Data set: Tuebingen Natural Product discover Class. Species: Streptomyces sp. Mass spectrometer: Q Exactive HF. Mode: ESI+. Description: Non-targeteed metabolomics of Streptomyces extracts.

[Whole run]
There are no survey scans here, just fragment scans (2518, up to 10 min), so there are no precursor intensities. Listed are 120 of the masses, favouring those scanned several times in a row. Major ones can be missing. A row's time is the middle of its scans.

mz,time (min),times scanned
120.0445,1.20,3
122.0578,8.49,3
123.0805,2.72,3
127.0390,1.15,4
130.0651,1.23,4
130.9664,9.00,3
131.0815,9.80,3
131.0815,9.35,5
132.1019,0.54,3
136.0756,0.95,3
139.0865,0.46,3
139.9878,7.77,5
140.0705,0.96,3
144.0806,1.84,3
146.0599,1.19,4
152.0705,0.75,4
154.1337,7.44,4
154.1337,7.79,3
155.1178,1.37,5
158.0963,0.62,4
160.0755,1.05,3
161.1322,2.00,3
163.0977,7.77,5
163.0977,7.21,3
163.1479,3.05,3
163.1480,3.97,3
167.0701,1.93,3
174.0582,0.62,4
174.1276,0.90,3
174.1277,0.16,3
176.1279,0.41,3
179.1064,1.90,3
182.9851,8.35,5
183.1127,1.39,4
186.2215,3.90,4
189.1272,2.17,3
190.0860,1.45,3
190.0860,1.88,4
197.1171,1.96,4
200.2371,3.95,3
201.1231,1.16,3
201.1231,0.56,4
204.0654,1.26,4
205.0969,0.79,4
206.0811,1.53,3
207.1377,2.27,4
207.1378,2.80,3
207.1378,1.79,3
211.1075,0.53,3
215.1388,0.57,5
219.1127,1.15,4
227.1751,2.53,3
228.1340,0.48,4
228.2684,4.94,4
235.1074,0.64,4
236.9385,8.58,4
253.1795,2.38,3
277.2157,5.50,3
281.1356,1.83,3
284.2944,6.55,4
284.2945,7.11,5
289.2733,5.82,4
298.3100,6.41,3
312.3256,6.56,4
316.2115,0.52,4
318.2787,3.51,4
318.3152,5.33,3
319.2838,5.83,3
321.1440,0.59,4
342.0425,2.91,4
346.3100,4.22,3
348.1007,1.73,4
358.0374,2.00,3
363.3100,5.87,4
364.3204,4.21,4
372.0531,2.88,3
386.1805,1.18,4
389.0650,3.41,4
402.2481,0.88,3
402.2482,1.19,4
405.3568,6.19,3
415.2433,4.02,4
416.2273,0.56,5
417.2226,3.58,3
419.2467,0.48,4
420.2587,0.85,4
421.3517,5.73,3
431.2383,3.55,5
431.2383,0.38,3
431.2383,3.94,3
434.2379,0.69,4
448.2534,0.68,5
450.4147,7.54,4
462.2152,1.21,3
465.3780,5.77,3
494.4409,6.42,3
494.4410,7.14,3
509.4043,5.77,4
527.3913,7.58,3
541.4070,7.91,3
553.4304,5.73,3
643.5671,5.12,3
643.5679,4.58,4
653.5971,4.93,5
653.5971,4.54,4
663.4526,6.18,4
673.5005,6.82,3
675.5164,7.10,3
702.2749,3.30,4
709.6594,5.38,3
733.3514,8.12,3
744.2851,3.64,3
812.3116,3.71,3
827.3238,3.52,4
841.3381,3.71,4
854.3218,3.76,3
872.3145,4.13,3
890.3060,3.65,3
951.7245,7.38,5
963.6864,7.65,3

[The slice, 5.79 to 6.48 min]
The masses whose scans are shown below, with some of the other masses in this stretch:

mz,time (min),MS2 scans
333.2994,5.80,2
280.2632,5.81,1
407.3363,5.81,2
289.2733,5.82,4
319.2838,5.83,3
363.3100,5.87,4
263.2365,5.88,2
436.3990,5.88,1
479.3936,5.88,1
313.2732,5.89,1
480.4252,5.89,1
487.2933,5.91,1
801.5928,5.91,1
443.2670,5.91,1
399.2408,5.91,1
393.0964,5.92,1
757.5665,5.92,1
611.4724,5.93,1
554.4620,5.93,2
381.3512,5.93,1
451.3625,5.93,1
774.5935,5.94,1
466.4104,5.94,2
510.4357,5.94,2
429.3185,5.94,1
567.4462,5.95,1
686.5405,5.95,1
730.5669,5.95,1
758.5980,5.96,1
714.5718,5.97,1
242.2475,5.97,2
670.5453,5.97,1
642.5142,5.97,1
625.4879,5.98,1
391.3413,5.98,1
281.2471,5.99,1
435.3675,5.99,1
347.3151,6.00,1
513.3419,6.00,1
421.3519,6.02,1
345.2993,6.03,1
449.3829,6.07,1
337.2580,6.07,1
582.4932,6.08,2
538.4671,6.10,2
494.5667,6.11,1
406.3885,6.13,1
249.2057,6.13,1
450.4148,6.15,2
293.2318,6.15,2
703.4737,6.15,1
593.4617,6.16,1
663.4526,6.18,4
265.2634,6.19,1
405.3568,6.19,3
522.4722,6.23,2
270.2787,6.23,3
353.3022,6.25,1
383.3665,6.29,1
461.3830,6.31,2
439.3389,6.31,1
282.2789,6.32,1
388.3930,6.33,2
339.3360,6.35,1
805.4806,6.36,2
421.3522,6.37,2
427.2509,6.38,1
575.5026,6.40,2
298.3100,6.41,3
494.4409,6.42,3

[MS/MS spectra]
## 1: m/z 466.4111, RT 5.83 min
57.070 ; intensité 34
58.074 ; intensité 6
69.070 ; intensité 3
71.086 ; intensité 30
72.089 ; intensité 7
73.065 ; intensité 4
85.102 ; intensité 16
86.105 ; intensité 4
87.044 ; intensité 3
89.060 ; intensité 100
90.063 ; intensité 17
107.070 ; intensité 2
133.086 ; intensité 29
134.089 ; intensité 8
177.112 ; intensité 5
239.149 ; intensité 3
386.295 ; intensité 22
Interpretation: Tentatively CCCCCCCCCCCCCCCOCCOCCOCCOCCOCCO or a related isomer (C25H52O6, [M+NH4]+). Estimated probability 0.54.
Peak formulas, by exact mass:
  57.070 = C4H9+
  71.086 = C5H11+
  73.065 = C4H9O+
  85.102 = C6H13+

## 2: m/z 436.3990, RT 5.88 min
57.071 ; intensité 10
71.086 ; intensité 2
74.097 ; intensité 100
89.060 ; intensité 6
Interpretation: Composition C24H54NO5+; not identified further. Estimated probability 0.97. Likely class: Organooxygen compounds. A better scan would help confirm this.
Peak formulas, by exact mass:
  57.071 = C4H9+

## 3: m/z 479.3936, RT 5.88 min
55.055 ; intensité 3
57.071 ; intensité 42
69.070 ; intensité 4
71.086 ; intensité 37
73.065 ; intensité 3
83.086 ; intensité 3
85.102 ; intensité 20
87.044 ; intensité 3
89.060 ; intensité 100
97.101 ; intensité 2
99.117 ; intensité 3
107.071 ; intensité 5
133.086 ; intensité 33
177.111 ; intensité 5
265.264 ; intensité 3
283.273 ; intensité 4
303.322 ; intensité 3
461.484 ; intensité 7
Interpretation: Tentatively 3,6,9,12,15,18-Hexaoxadotriacontan-1-ol, CCCCCCCCCCCCCCOCCOCCOCCOCCOCCOCCO or a related isomer (C26H54O7, [M+H]+). Estimated probability 0.66.
Peak formulas, by exact mass:
  57.071 = C4H9+
  69.070 = C5H9+
  71.086 = C5H11+
  85.102 = C6H13+
  107.071 = C4H11O3+

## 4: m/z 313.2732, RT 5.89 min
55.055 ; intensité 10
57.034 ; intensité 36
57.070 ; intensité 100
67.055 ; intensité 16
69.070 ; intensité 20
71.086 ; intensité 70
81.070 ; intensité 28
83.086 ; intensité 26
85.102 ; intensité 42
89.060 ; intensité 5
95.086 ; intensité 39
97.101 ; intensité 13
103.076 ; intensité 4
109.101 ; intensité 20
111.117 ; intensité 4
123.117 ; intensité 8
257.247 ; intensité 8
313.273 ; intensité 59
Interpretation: A weak lead: MG 16:0, C19H38O4, [M+H-H2O]+. Estimated probability 0.60.
Peak formulas, by exact mass:
  55.055 = C4H7+
  57.034 = C3H5O+
  57.070 = C4H9+
  67.055 = C5H7+
  69.070 = C5H9+
  71.086 = C5H11+
  81.070 = C6H9+
  83.086 = C6H11+
  85.102 = C6H13+
  95.086 = C7H11+
  97.101 = C7H13+
  109.101 = C8H13+
  123.117 = C9H15+
  257.247 = C16H33O2+
  313.273 = precursor

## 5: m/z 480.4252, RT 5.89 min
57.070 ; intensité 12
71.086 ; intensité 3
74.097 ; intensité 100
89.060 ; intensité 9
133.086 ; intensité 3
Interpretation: Tentative composition C26H58NO6+. Estimated probability 0.87. Likely class: Organooxygen compounds.
Peak formulas, by exact mass:
  57.070 = C4H9+

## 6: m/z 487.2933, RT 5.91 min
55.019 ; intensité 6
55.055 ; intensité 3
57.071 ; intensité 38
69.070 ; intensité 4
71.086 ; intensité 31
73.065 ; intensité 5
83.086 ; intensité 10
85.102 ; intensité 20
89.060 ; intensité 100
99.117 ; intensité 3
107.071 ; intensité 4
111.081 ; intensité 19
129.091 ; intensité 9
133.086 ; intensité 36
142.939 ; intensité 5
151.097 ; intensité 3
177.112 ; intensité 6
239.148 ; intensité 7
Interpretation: Tentatively C12-alkyl-5-ethoxy-sulfate, CCCCCCCCCCCCOCCOCCOCCOCCOCCOS(=O)(=O)O or a related isomer (C22H46O9S, [M+H]+). Estimated probability 0.66. Likely class: Organic sulfuric acids and derivatives.
Peak formulas, by exact mass:
  55.019 = C3H3O+
  57.071 = C4H9+
  69.070 = C5H9+
  71.086 = C5H11+
  73.065 = C4H9O+
  83.086 = C6H11+
  85.102 = C6H13+
  89.060 = C4H9O2+
  111.081 = C7H11O+
  129.091 = C7H13O2+
  133.086 = C6H13O3+
  177.112 = C8H17O4+
  239.148 = C10H23O6+

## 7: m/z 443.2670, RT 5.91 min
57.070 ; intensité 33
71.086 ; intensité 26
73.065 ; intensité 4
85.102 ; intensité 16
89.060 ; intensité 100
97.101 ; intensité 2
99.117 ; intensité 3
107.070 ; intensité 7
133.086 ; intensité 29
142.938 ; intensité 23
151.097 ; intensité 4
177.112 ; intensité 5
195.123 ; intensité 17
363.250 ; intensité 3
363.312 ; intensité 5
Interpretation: Tentatively CCCCCCCCCCCCOCCOCCOCCOCCOS(=O)(=O)O or a related isomer (C20H42O8S, [M+H]+). Estimated probability 0.51.
Peak formulas, by exact mass:
  57.070 = C4H9+
  71.086 = C5H11+
  85.102 = C6H13+
  89.060 = C4H9O2+
  107.070 = C4H11O3+
  133.086 = C6H13O3+
  151.097 = C6H15O4+
  177.112 = C8H17O4+
  195.123 = C8H19O5+
  363.312 = C20H43O5+

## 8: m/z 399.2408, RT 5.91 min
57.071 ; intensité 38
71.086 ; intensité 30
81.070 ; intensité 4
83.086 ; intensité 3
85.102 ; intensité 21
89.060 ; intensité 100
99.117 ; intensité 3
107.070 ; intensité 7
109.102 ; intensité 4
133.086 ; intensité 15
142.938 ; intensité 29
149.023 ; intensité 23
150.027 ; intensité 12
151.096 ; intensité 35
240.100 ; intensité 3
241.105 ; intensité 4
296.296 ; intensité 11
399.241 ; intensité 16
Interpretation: Tentatively 2-[2-(2-dodecoxyethoxy)ethoxy]ethyl hydrogen sulfate, CCCCCCCCCCCCOCCOCCOCCOS(=O)(=O)O or a related isomer (C18H38O7S, [M+H]+). Estimated probability 0.61.
Peak formulas, by exact mass:
  57.071 = C4H9+
  71.086 = C5H11+
  85.102 = C6H13+
  89.060 = C4H9O2+
  107.070 = C4H11O3+
  109.102 = C8H13+
  133.086 = C6H13O3+
  151.096 = C6H15O4+
  399.241 = precursor

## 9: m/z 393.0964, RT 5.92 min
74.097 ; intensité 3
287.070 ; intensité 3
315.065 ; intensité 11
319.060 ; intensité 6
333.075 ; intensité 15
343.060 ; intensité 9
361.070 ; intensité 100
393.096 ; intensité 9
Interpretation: C22H17O7+; most likely C22H16O7 as [M+H]+. No structure assigned.

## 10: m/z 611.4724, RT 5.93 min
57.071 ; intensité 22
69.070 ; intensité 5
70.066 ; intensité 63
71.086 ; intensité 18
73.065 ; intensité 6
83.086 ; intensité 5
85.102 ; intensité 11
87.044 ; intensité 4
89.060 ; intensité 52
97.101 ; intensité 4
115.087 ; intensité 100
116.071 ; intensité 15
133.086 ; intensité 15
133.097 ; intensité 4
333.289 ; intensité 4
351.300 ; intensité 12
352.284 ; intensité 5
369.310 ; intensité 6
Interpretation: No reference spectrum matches. Formula: undetermined. By mass alone: 133.086 C6H13O3+, 116.071 C5H10NO2+, 115.087 C5H11N2O+, 89.060 C4H9O2+, 85.102 C6H13+, 83.086 C6H11+, 73.065 C4H9O+. Commonly read as 89.060 (polyethylene glycol unit), though other structures fit.

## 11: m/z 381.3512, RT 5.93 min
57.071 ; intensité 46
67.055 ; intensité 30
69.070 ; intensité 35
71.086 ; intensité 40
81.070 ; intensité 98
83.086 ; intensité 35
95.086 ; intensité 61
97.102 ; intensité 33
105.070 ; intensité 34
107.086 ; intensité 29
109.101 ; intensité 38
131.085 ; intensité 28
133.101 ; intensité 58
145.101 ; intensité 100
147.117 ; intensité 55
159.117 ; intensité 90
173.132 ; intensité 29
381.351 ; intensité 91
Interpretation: C28H45+; most likely C28H48O2 as [M+H-2H2O]+. No structure assigned. Estimated probability 0.83.
Peak formulas, by exact mass:
  57.071 = C4H9+
  67.055 = C5H7+
  69.070 = C5H9+
  71.086 = C5H11+
  81.070 = C6H9+
  83.086 = C6H11+
  95.086 = C7H11+
  97.102 = C7H13+
  105.070 = C8H9+
  107.086 = C8H11+
  109.101 = C8H13+
  131.085 = C10H11+
  133.101 = C10H13+
  145.101 = C11H13+
  147.117 = C11H15+
  159.117 = C12H15+
  173.132 = C13H17+
  381.351 = precursor
Chance of each structure for C28H48O2 [M+H-2H2O]+:
  CC(C)C(C)CCC(C)C1CCC2C3C(O)C=C4CC(O)CCC4(C)C3CCC12C, p=0.10
  none of these, p=0.90

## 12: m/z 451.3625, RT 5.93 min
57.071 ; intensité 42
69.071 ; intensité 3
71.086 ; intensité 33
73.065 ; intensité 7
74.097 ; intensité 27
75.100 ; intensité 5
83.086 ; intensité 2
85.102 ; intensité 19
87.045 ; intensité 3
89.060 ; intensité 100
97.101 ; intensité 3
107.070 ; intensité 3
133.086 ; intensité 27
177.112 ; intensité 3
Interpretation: Tentatively Hexaethylene glycol monododecyl ether, CCCCCCCCCCCCOCCOCCOCCOCCOCCOCCO or a related isomer (C24H50O7, [M+H]+). Estimated probability 0.55. Likely class: Organooxygen compounds.
Peak formulas, by exact mass:
  57.071 = C4H9+
  71.086 = C5H11+
  73.065 = C4H9O+
  85.102 = C6H13+

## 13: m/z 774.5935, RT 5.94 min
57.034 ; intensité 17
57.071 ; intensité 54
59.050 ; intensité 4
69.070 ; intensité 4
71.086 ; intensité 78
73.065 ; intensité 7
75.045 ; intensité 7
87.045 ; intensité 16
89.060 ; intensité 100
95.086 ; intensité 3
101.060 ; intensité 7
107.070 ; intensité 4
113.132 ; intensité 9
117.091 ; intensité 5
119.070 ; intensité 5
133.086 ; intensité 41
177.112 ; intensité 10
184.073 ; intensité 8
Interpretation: Tentatively CCCCCCCCCCCCCCCOCCOCCOCCOCCOCCOCCOCCOCCOCCOCCOCCOCCO or a related isomer (C39H80O13, [M+NH4]+). Estimated probability 0.54.
Peak formulas, by exact mass:
  57.034 = C3H5O+
  57.071 = C4H9+
  59.050 = C3H7O+
  71.086 = C5H11+
  73.065 = C4H9O+
  75.045 = C3H7O2+
  87.045 = C4H7O2+
  89.060 = C4H9O2+
  101.060 = C5H9O2+
  113.132 = C8H17+
  117.091 = C6H13O2+
  119.070 = C5H11O3+
  133.086 = C6H13O3+
  177.112 = C8H17O4+

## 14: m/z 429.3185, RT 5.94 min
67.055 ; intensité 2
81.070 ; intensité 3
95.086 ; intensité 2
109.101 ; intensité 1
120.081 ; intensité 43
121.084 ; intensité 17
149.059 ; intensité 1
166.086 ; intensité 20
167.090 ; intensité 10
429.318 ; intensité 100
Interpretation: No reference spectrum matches. Formula: undetermined. By mass alone: 120.081 C8H10N+, 95.086 C7H11+, 81.070 C6H9+, 67.055 C5H7+. Commonly read as 120.081 (phenylalanine immonium), though other structures fit.

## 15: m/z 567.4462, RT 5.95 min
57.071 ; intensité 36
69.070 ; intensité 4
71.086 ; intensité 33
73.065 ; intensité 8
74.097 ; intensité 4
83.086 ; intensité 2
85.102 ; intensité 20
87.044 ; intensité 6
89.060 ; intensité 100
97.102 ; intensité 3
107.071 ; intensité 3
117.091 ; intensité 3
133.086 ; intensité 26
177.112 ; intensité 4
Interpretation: Tentatively CCCCCCCCCCCCCCOCCOCCOCCOCCOCCOCCOCCOCCO or a related isomer (C30H62O9, [M+H]+). Estimated probability 0.52.
Peak formulas, by exact mass:
  57.071 = C4H9+
  69.070 = C5H9+
  71.086 = C5H11+
  73.065 = C4H9O+
  85.102 = C6H13+
  87.044 = C4H7O2+
  89.060 = C4H9O2+
  133.086 = C6H13O3+

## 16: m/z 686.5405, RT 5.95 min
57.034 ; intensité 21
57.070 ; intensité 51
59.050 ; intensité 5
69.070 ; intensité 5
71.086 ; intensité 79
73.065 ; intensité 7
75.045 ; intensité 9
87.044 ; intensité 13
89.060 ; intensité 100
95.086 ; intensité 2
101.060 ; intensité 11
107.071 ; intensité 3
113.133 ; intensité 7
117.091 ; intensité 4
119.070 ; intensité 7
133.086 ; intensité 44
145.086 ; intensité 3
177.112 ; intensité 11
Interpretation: Tentatively CCCCCCCCCCCCCCCOCCOCCOCCOCCOCCOCCOCCOCCOCCOCCO or a related isomer (C35H72O11, [M+NH4]+). Estimated probability 0.52.
Peak formulas, by exact mass:
  57.034 = C3H5O+
  57.070 = C4H9+
  59.050 = C3H7O+
  69.070 = C5H9+
  71.086 = C5H11+
  73.065 = C4H9O+
  75.045 = C3H7O2+
  87.044 = C4H7O2+
  89.060 = C4H9O2+
  101.060 = C5H9O2+
  113.133 = C8H17+
  117.091 = C6H13O2+
  119.070 = C5H11O3+
  133.086 = C6H13O3+
  177.112 = C8H17O4+
Chance of each structure for C35H72O11 [M+NH4]+:
  CCCCCCCCCCCCCCCOCCOCCOCCOCCOCCOCCOCCOCCOCCOCCO, p=0.40
  none of these, p=0.60

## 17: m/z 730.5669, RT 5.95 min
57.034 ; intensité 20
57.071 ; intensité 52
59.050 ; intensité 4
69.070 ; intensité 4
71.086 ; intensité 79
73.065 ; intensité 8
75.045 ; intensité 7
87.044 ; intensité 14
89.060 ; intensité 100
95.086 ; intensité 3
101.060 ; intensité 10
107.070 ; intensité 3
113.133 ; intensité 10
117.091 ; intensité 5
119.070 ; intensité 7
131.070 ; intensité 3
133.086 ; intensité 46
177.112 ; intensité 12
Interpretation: Tentatively CCCCCCCCCCCCCCCOCCOCCOCCOCCOCCOCCOCCOCCOCCOCCOCCO or a related isomer (C37H76O12, [M+NH4]+). Estimated probability 0.50.
Peak formulas, by exact mass:
  57.034 = C3H5O+
  57.071 = C4H9+
  59.050 = C3H7O+
  69.070 = C5H9+
  71.086 = C5H11+
  73.065 = C4H9O+
  75.045 = C3H7O2+
  87.044 = C4H7O2+
  89.060 = C4H9O2+
  101.060 = C5H9O2+
  113.133 = C8H17+
  117.091 = C6H13O2+
  119.070 = C5H11O3+
  133.086 = C6H13O3+
  177.112 = C8H17O4+

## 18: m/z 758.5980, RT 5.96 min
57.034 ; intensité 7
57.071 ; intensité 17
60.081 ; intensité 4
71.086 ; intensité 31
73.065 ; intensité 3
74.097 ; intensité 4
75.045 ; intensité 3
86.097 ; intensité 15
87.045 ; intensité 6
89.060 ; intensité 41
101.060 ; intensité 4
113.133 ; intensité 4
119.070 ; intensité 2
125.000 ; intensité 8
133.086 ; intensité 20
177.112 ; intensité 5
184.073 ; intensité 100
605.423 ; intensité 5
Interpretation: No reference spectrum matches. Formula: undetermined. By mass alone: 133.086 C6H13O3+, 89.060 C4H9O2+, 87.045 C4H7O2+, 86.097 C5H12N+, 71.086 C5H11+. Commonly read as 133.086 (polyethylene glycol unit), 89.060 (polyethylene glycol unit), though other structures fit.

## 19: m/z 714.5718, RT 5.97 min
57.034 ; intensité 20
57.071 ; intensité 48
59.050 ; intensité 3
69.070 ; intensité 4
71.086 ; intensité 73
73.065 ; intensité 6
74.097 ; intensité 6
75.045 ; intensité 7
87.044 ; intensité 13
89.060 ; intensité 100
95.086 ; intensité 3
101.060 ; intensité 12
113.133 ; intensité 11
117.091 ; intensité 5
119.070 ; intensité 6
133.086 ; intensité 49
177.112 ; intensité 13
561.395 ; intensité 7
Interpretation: Tentatively CCCCCCCCCCCCCCCCCOCCOCCOCCOCCOCCOCCOCCOCCOCCOCCO or a related isomer (C37H76O11, [M+NH4]+). Estimated probability 0.52.
Peak formulas, by exact mass:
  57.034 = C3H5O+
  57.071 = C4H9+
  69.070 = C5H9+
  71.086 = C5H11+
  73.065 = C4H9O+
  75.045 = C3H7O2+
  87.044 = C4H7O2+
  101.060 = C5H9O2+
  113.133 = C8H17+
  117.091 = C6H13O2+
  119.070 = C5H11O3+

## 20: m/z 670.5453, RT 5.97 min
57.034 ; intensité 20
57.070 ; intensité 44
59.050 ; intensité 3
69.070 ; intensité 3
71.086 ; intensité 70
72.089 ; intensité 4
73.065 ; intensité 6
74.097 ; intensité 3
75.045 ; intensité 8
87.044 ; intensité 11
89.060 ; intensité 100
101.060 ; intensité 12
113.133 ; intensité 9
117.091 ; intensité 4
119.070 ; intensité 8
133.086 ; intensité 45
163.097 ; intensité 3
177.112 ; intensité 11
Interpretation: Tentatively CCCCCCCCCCCCCCCCCOCCOCCOCCOCCOCCOCCOCCOCCOCCO or a related isomer (C35H72O10, [M+NH4]+). Estimated probability 0.52. Likely class: Glycerolipids.
Peak formulas, by exact mass:
  57.034 = C3H5O+
  57.070 = C4H9+
  71.086 = C5H11+
  73.065 = C4H9O+
  75.045 = C3H7O2+
  87.044 = C4H7O2+
  101.060 = C5H9O2+
  113.133 = C8H17+
  119.070 = C5H11O3+

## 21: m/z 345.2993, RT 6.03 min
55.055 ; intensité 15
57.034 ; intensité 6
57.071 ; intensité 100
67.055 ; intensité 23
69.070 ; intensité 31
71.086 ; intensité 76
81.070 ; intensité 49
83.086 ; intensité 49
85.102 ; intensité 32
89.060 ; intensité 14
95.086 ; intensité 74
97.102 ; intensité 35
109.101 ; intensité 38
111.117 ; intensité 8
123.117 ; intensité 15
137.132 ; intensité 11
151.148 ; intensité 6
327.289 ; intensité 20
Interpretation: Probably MG 17:0, C20H40O4, as [M+H]+. Estimated probability 0.70.
Peak formulas, by exact mass:
  55.055 = C4H7+
  57.034 = C3H5O+
  57.071 = C4H9+
  67.055 = C5H7+
  69.070 = C5H9+
  71.086 = C5H11+
  81.070 = C6H9+
  83.086 = C6H11+
  85.102 = C6H13+
  95.086 = C7H11+
  97.102 = C7H13+
  109.101 = C8H13+
  111.117 = C8H15+
  123.117 = C9H15+
  137.132 = C10H17+
  151.148 = C11H19+
  327.289 = C20H39O3+

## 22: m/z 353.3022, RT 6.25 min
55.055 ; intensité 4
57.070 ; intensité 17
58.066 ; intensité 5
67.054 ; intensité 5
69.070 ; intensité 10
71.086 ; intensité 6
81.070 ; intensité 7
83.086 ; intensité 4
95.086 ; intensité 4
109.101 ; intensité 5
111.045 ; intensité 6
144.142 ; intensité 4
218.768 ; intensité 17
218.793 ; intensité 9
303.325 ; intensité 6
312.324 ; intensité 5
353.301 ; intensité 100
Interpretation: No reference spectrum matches. Formula: undetermined. By mass alone: 111.045 C6H7O2+, 109.101 C8H13+, 95.086 C7H11+, 83.086 C6H11+, 81.070 C6H9+, 71.086 C5H11+, 69.070 C5H9+, 67.054 C5H7+.

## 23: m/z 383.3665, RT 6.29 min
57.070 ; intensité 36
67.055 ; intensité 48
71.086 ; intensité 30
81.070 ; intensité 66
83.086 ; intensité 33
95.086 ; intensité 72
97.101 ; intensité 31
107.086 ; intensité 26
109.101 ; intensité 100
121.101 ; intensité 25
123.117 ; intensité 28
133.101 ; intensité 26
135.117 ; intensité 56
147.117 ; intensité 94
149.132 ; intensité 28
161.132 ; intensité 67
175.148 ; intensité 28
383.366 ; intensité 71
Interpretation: Composition C28H47+; not identified further. Estimated probability 1.00. Likely class: Steroids and steroid derivatives.
Peak formulas, by exact mass:
  57.070 = C4H9+
  67.055 = C5H7+
  71.086 = C5H11+
  81.070 = C6H9+
  83.086 = C6H11+
  95.086 = C7H11+
  97.101 = C7H13+
  107.086 = C8H11+
  109.101 = C8H13+
  121.101 = C9H13+
  123.117 = C9H15+
  133.101 = C10H13+
  135.117 = C10H15+
  147.117 = C11H15+
  149.132 = C11H17+
  161.132 = C12H17+
  175.148 = C13H19+
  383.366 = precursor
Chance of each structure:
  Campesterol, CC(C)C(C)CCC(C)C1CCC2C3CC=C4CC(O)CCC4(C)C3CCC12C as [M+H-H2O]+, p=0.26
  6alpha-hydroxycampestanol, CC(C)C(C)CCC(C)C1CCC2C3CC(O)C4CC(O)CCC4(C)C3CCC12C as [M+H-2H2O]+, p=0.04
  none of these, p=0.70

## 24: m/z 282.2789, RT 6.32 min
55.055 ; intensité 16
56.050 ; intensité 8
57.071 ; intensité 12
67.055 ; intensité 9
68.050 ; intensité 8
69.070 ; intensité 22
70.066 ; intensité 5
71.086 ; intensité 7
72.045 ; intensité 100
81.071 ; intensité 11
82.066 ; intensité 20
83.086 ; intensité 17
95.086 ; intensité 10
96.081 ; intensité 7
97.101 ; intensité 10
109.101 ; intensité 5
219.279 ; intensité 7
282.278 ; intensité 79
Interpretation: C18H36NO+; most likely C18H35NO as [M+H]+. No structure assigned. Estimated probability 0.91.
Peak formulas, by exact mass:
  55.055 = C4H7+
  56.050 = C3H6N+
  57.071 = C4H9+
  67.055 = C5H7+
  68.050 = C4H6N+
  69.070 = C5H9+
  70.066 = C4H8N+
  71.086 = C5H11+
  72.045 = C3H6NO+
  81.071 = C6H9+
  82.066 = C5H8N+
  83.086 = C6H11+
  95.086 = C7H11+
  96.081 = C6H10N+
  97.101 = C7H13+
  109.101 = C8H13+
  282.278 = precursor
Chance of each structure for C18H35NO [M+H]+:
  CCCCCCCCCCCCCCCC=CC=NO (in silico), p=0.16
  none of these, p=0.84

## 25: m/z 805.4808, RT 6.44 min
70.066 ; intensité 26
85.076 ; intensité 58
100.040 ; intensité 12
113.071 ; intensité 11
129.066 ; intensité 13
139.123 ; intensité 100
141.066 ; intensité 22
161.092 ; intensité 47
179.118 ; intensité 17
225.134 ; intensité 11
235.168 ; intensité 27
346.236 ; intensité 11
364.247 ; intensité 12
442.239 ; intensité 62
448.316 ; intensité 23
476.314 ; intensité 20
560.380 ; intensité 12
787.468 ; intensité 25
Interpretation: C39H65N8O10+; most likely C39H64N8O10 as [M+H]+. No structure assigned. Estimated probability 0.74.
Peak formulas, by exact mass:
  70.066 = C4H8N+
  85.076 = C4H9N2+
  100.040 = C4H6NO2+
  113.071 = C5H9N2O+
  129.066 = C5H9N2O2+
  139.123 = C8H15N2+
  141.066 = C6H9N2O2+
  161.092 = C6H13N2O3+
  179.118 = C10H15N2O+
  346.236 = C17H28N7O+
  364.247 = C19H32N4O3+•

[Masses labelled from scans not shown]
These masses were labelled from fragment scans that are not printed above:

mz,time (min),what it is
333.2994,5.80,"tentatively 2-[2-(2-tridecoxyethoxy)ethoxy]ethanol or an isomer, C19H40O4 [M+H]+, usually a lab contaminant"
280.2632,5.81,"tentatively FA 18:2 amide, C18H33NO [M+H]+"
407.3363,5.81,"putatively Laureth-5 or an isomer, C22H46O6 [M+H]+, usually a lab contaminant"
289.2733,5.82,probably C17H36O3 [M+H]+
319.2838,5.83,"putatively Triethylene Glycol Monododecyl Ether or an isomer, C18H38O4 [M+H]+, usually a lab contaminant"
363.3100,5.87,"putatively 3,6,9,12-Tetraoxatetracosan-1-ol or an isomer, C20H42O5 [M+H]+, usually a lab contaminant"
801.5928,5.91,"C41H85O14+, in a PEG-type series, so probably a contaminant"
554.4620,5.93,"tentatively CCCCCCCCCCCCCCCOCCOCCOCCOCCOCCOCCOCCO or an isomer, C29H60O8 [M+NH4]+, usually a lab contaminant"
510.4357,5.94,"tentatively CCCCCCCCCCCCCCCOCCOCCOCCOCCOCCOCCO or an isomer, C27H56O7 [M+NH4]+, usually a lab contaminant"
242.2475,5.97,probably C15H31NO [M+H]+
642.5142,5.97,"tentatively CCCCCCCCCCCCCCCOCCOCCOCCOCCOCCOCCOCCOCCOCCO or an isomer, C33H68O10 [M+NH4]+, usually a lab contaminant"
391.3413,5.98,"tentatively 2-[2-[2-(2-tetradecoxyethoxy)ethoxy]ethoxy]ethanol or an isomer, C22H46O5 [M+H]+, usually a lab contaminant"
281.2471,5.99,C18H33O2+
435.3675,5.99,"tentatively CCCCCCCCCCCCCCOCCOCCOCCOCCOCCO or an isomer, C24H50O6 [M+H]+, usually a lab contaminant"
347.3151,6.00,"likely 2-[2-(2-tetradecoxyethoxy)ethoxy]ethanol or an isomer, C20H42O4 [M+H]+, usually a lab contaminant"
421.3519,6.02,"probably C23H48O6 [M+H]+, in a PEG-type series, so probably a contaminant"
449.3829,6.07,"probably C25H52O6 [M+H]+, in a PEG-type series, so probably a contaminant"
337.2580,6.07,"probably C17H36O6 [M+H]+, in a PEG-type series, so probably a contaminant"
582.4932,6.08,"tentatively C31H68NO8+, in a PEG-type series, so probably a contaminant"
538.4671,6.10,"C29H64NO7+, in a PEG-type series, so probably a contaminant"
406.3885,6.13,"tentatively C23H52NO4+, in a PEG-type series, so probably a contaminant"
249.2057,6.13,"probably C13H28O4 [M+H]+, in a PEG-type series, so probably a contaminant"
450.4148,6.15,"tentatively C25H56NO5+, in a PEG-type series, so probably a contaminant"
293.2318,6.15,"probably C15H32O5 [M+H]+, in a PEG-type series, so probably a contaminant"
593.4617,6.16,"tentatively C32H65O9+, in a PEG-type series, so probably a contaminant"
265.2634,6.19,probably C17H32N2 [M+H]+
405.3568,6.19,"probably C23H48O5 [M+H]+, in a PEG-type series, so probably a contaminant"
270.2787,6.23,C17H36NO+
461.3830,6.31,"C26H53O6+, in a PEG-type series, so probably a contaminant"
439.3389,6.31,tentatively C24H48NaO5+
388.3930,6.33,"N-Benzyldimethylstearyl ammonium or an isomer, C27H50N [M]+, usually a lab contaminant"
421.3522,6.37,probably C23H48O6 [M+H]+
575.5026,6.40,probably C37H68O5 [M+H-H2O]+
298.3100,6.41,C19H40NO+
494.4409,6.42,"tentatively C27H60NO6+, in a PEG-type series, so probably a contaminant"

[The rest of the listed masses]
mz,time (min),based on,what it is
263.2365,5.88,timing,probably [M+H-NH3]+ of the molecule that gives 280.2632 (tentatively FA 18:2 amide)
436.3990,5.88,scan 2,probably C24H54NO5+
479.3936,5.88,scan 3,"tentatively 3,6,9,12,15,18-Hexaoxadotriacontan-1-ol or an isomer, C26H54O7 [M+H]+, usually a lab contaminant"
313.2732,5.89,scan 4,"tentatively MG 16:0, C19H38O4 [M+H-H2O]+"
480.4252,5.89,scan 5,tentatively C26H58NO6+
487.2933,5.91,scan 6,"tentatively C12-alkyl-5-ethoxy-sulfate or an isomer, C22H46O9S [M+H]+, usually a lab contaminant"
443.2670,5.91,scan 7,"tentatively CCCCCCCCCCCCOCCOCCOCCOCCOS(=O)(=O)O or an isomer, C20H42O8S [M+H]+, usually a lab contaminant"
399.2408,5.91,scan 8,"tentatively 2-[2-(2-dodecoxyethoxy)ethoxy]ethyl hydrogen sulfate or an isomer, C18H38O7S [M+H]+, usually a lab contaminant"
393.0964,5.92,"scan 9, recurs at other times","probably C22H16O7 [M+H]+ (perhaps background, or a peak's tail)"
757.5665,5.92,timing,"probably [M+H]+ of the molecule that gives 774.5935 (C39H80O13), usually a lab contaminant"
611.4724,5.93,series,"likely a PEG-type polymer or detergent, one of a series 44.026 Da apart in neutral mass"
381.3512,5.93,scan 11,probably C28H48O2 [M+H-2H2O]+
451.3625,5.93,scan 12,"tentatively Hexaethylene glycol monododecyl ether or an isomer, C24H50O7 [M+H]+, usually a lab contaminant"
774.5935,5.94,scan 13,"tentatively CCCCCCCCCCCCCCCOCCOCCOCCOCCOCCOCCOCCOCCOCCOCCOCCOCCO or an isomer, C39H80O13 [M+NH4]+, usually a lab contaminant"
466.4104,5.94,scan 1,"tentatively CCCCCCCCCCCCCCCOCCOCCOCCOCCOCCO or an isomer, C25H52O6 [M+NH4]+, usually a lab contaminant"
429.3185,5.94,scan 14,unknown
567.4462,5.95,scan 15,"tentatively CCCCCCCCCCCCCCOCCOCCOCCOCCOCCOCCOCCOCCO or an isomer, C30H62O9 [M+H]+, usually a lab contaminant"
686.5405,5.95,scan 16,"tentatively CCCCCCCCCCCCCCCOCCOCCOCCOCCOCCOCCOCCOCCOCCOCCO or an isomer, C35H72O11 [M+NH4]+, usually a lab contaminant"
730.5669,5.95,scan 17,"tentatively CCCCCCCCCCCCCCCOCCOCCOCCOCCOCCOCCOCCOCCOCCOCCOCCO or an isomer, C37H76O12 [M+NH4]+, usually a lab contaminant"
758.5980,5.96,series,"likely a PEG-type polymer or detergent, one of a series 44.026 Da apart in neutral mass"
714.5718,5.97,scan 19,"tentatively CCCCCCCCCCCCCCCCCOCCOCCOCCOCCOCCOCCOCCOCCOCCOCCO or an isomer, C37H76O11 [M+NH4]+, usually a lab contaminant"
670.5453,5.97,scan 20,"tentatively CCCCCCCCCCCCCCCCCOCCOCCOCCOCCOCCOCCOCCOCCOCCO or an isomer, C35H72O10 [M+NH4]+, usually a lab contaminant"
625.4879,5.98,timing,"probably [M+H]+ of the molecule that gives 642.5142 (tentatively CCCCCCCCCCCCCCCOCCOCCOCCOCCOCCOCCOCCOCCOCCO or an isomer), usually a lab contaminant"
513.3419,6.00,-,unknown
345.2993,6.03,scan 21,"likely MG 17:0, C20H40O4 [M+H]+"
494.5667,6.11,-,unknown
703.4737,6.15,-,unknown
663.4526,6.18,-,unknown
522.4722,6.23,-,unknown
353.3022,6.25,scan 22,unknown
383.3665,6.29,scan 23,C28H47+
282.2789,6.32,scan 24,probably C18H35NO [M+H]+
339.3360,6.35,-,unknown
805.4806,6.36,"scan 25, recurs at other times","probably C39H64N8O10 [M+H]+ (perhaps background, or a peak's tail)"
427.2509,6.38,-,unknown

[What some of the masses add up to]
- At 5.81 min, 2 masses probably come from one molecule, tentatively FA 18:2 amide (C18H33NO): 280.2632 [M+H]+ and 263.2365 [M+H-NH3]+.
- At 5.94 min, 2 masses probably come from one molecule, tentatively CCCCCCCCCCCCCCCOCCOCCOCCOCCOCCOCCOCCOCCOCCOCCOCCOCCO or an isomer (C39H80O13), usually a lab contaminant: 774.5935 [M+NH4]+ and 757.5665 [M+H]+.
- At 5.97 min, 2 masses probably come from one molecule, tentatively CCCCCCCCCCCCCCCOCCOCCOCCOCCOCCOCCOCCOCCOCCO or an isomer (C33H68O10), usually a lab contaminant: 642.5142 [M+NH4]+ and 625.4879 [M+H]+.